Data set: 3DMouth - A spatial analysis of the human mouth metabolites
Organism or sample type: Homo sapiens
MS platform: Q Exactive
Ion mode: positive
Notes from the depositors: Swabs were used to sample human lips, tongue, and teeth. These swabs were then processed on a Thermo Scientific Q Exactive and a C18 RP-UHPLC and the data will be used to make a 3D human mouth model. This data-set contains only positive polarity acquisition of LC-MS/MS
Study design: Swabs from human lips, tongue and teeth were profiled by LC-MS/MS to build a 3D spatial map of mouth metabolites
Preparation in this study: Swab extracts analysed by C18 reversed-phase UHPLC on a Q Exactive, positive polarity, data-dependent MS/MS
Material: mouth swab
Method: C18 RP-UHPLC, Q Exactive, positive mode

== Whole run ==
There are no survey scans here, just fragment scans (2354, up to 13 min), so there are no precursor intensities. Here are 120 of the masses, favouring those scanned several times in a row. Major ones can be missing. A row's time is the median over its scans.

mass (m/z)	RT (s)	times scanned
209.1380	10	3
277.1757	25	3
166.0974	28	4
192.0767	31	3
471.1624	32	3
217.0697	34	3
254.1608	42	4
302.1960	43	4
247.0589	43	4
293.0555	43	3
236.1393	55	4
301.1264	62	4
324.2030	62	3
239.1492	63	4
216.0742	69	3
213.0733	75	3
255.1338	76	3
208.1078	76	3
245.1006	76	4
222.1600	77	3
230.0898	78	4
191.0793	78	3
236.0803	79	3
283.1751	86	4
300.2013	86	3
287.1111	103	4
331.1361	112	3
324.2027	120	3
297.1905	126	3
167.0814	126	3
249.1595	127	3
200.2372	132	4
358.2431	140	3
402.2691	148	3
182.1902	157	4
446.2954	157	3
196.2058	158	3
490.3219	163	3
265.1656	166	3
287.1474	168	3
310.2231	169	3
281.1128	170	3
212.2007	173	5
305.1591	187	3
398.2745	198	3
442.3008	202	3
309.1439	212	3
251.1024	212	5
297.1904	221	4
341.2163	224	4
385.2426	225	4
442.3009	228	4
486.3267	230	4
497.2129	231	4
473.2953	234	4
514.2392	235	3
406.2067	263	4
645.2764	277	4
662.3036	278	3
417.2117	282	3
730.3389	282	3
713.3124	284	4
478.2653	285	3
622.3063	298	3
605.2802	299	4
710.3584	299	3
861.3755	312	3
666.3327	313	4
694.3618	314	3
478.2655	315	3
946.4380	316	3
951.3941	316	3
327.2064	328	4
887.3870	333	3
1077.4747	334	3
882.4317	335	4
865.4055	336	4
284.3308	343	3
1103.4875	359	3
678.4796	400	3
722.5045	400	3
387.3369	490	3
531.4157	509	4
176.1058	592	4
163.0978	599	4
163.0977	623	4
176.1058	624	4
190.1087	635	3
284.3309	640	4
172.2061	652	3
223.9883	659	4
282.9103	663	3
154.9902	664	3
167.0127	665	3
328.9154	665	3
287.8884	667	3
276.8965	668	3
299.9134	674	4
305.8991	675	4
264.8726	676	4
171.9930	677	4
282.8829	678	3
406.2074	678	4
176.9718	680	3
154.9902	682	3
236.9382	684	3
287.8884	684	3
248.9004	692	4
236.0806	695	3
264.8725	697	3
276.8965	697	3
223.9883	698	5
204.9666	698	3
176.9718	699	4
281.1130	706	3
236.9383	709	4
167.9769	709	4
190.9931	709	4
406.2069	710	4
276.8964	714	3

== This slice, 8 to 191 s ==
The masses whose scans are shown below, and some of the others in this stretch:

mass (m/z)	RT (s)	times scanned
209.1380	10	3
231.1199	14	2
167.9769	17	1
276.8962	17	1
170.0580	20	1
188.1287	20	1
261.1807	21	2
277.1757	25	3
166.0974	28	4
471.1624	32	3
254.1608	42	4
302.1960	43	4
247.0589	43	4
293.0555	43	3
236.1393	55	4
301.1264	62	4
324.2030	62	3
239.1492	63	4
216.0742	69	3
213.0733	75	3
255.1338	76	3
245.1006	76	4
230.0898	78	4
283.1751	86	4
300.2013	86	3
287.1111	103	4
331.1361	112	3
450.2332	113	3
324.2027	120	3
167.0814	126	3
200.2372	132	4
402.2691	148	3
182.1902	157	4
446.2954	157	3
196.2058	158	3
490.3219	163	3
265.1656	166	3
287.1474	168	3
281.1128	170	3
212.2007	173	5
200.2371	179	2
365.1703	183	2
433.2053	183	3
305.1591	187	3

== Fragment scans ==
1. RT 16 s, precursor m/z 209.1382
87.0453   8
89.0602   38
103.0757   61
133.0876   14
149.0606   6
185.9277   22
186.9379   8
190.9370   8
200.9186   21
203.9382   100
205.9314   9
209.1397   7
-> The ion is C9H21O5+. Some main peaks are unassigned, so the spectrum may be mixed.

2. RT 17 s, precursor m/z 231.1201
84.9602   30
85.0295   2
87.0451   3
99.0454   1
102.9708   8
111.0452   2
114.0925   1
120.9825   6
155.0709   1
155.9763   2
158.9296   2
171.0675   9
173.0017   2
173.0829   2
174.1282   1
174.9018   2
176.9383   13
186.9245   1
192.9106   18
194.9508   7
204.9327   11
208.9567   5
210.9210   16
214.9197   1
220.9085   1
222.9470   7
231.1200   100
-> Best ion formula, uncertain: C9H20NaO5+. This scan alone may not settle the call.

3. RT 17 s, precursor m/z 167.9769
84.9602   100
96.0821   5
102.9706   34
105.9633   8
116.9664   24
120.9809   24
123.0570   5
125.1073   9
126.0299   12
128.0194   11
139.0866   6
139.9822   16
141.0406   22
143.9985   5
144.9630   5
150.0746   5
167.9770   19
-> Likely inorganic or metal-containing ion. This scan alone may not settle the call.

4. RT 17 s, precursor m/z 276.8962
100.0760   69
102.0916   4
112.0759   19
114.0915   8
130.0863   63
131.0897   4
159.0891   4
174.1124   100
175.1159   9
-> Likely inorganic or metal-containing ion. This scan alone may not settle the call.

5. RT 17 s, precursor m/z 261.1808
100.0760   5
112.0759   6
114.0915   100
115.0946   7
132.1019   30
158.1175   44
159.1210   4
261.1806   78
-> Best ion formula, uncertain: C12H25N2O4+.
Peak formulas, by exact mass:
m/z 100.0760 C5H10NO+ (loss of C7H15NO3)
m/z 112.0759 C6H10NO+ (loss of C6H15NO3)
m/z 114.0915 C6H12NO+ (loss of C6H13NO3)
m/z 132.1019 C6H14NO2+ (loss of C6H11NO2)
m/z 158.1175 C8H16NO2+ (loss of C4H9NO2)
m/z 261.1806 C12H25N2O4+ precursor

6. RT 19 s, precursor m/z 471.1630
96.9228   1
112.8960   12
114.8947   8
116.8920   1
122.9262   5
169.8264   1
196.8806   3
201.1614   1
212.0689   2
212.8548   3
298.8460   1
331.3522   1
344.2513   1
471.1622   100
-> The ion is C20H32KO10+. Another ion of the same compound would help confirm this.

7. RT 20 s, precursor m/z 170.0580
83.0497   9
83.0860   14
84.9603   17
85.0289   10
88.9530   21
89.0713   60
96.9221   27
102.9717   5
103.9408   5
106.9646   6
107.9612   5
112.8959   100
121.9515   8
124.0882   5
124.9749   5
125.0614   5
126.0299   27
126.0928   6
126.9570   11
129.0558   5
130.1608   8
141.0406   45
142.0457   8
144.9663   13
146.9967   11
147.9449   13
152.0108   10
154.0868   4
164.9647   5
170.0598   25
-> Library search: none. Formula: undetermined. Fragments with one fitting formula: 125.0614 C7H9O2+, 89.0713 C3H9N2O+, 85.0289 C4H5O2+.

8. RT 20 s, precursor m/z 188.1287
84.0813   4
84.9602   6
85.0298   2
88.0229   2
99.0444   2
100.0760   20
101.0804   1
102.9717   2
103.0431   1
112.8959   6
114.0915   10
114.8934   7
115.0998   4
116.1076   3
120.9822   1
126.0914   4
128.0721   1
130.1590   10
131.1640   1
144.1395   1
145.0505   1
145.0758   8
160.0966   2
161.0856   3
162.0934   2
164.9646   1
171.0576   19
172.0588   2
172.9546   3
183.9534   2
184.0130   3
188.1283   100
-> Best ion formula, uncertain: C9H18NO3+.

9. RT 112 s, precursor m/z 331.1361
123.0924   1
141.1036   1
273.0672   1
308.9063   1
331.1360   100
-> The ion is C13H24NaO8+. Another ion of the same compound would help confirm this.

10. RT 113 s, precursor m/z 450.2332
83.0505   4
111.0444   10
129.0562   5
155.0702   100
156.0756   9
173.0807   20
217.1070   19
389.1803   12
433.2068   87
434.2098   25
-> [M+NH4]+ of C20H32O10, probably 1,4,7,14,17,20-hexaoxacyclohexacosane-8,13,21,26-tetrone, O=C1CCCCC(=O)OCCOCCOC(=O)CCCCC(=O)OCCOCCO1. Class: Carboxylic acids and derivatives.
Structure candidates for C20H32O10 [M+NH4]+, most likely first:
1,4,7,14,17,20-hexaoxacyclohexacosane-8,13,21,26-tetrone, O=C1CCCCC(=O)OCCOCCOC(=O)CCCCC(=O)OCCOCCO1 (74%)
other (26%)
Peak formulas, by exact mass:
m/z 83.0505 C5H7O+
m/z 111.0444 C6H7O2+
m/z 129.0562 C6H9O3+
m/z 217.1070 C10H17O5+
m/z 389.1803 C18H29O9+ (loss of C2H7NO)
m/z 433.2068 C20H33O10+ (loss of NH3)

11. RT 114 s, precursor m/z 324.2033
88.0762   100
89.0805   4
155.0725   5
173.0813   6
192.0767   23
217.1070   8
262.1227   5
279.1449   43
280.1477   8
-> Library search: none. Tentative formulas, best first: C14H30NO7+, score 0.09. Precursor loses C2H7N to 279.1449. Fragments with one fitting formula: 88.0762 C4H10NO+.

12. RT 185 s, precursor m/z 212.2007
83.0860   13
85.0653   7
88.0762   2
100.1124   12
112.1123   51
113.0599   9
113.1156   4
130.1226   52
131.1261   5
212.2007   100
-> Ion C13H26NO+, likely [M+H]+ of C13H25NO; structure open.
Peak formulas, by exact mass:
m/z 83.0860 C6H11+ (loss of C7H15NO)
m/z 85.0653 C5H9O+ (loss of C8H17N)
m/z 88.0762 C4H10NO+ (loss of C9H16)
m/z 100.1124 C6H14N+ (loss of C7H12O)
m/z 112.1123 C7H14N+ (loss of C6H12O)
m/z 130.1226 C7H16NO+ (loss of C6H10)
m/z 212.2007 C13H26NO+ precursor

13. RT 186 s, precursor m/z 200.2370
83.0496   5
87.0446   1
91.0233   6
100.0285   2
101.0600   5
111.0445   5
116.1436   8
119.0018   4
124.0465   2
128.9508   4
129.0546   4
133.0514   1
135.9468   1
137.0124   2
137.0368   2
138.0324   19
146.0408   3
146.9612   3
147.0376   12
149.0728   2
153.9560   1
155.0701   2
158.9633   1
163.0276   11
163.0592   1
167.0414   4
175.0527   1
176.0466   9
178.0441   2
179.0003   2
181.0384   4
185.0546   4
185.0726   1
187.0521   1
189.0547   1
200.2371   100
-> Best ion formula, uncertain: C13H30N+. This scan alone may not settle the call.

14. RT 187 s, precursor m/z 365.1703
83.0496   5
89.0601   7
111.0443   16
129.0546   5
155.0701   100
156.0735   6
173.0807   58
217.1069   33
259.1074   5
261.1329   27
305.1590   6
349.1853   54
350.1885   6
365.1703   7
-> Ion C18H25N2O6+, likely [M+H]+ of C18H24N2O6; structure open. This scan alone may not settle the call.
Peak formulas, by exact mass:
m/z 83.0496 C5H7O+
m/z 89.0601 C4H9O2+
m/z 111.0443 C6H7O2+
m/z 129.0546 C6H9O3+
m/z 217.1069 C10H17O5+ (loss of C8H8N2O)
m/z 259.1074 C14H15N2O3+ (loss of C4H10O3)
m/z 261.1329 C12H21O6+ (loss of C6H4N2)
m/z 365.1703 C18H25N2O6+ precursor

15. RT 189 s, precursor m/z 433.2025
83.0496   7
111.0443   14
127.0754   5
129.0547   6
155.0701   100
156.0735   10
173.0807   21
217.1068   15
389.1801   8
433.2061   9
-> Tentatively 1,4,7,14,17,20-hexaoxacyclohexacosane-8,13,21,26-tetrone, O=C1CCCCC(=O)OCCOCCOC(=O)CCCCC(=O)OCCOCCO1 (C20H32O10, [M+H]+). Class: Carboxylic acids and derivatives.
Structure candidates for C20H32O10 [M+H]+, most likely first:
1,4,7,14,17,20-hexaoxacyclohexacosane-8,13,21,26-tetrone, O=C1CCCCC(=O)OCCOCCOC(=O)CCCCC(=O)OCCOCCO1 (67%)
other (33%)
Peak formulas, by exact mass:
m/z 83.0496 C5H7O+
m/z 111.0443 C6H7O2+
m/z 127.0754 C7H11O2+
m/z 129.0547 C6H9O3+
m/z 217.1068 C10H17O5+
m/z 389.1801 C18H29O9+ (loss of C2H4O)
m/z 433.2061 C20H33O10+ precursor

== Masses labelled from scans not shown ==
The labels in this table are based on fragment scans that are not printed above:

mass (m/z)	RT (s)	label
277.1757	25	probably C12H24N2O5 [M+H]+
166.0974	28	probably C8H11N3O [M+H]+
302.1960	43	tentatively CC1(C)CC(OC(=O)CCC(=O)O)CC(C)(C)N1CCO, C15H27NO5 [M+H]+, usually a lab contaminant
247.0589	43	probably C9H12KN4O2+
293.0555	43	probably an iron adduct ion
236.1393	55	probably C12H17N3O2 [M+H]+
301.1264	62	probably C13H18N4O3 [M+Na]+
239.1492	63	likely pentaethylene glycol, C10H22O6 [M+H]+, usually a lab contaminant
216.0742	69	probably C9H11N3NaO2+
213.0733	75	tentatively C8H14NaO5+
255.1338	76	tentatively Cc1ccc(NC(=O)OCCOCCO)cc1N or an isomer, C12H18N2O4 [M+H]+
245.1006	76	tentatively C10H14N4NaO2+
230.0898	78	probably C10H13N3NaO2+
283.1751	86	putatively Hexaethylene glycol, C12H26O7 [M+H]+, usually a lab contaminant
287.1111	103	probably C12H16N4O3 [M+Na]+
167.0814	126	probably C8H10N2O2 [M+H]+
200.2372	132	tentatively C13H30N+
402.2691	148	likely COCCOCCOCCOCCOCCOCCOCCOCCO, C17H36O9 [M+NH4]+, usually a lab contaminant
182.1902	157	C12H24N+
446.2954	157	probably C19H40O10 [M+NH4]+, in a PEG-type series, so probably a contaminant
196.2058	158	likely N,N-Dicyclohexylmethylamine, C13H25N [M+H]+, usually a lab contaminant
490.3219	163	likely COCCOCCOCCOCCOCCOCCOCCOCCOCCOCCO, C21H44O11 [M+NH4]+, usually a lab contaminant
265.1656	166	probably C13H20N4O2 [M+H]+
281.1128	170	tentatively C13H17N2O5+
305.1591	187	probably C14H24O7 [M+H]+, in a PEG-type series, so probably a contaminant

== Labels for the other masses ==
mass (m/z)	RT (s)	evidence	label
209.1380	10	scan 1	probably C9H21O5+ (the spectrum may be mixed)
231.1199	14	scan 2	tentatively C9H20NaO5+
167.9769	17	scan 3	probably an inorganic or metal-containing ion
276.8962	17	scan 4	probably an inorganic or metal-containing ion
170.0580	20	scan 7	unknown
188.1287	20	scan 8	tentatively C9H18NO3+
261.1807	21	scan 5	tentatively C12H25N2O4+
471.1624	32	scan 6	probably C20H32KO10+
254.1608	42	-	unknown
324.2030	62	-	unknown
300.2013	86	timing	probably [M+NH4]+ of the molecule that gives 283.1751 (putatively Hexaethylene glycol), usually a lab contaminant
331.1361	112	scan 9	probably C13H24NaO8+
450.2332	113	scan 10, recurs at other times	likely 1,4,7,14,17,20-hexaoxacyclohexacosane-8,13,21,26-tetrone, C20H32O10 [M+NH4]+, usually a lab contaminant (perhaps background, or a peak's tail)
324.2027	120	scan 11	unknown
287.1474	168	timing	probably [M+Na]+ of the molecule that gives 265.1656 (C13H20N4O2)
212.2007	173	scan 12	probably C13H25NO [M+H]+
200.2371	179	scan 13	tentatively C13H30N+
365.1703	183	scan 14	probably C18H24N2O6 [M+H]+
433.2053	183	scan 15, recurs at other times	tentatively 1,4,7,14,17,20-hexaoxacyclohexacosane-8,13,21,26-tetrone, C20H32O10 [M+H]+, usually a lab contaminant (perhaps background, or a peak's tail)

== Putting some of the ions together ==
- At 86 s, 2 masses probably come from one molecule, putatively Hexaethylene glycol (C12H26O7), usually a lab contaminant: 283.1751 [M+H]+ and 300.2013 [M+NH4]+.
- At 166 s, 2 masses probably come from one molecule, C13H20N4O2: 265.1656 [M+H]+ and 287.1474 [M+Na]+.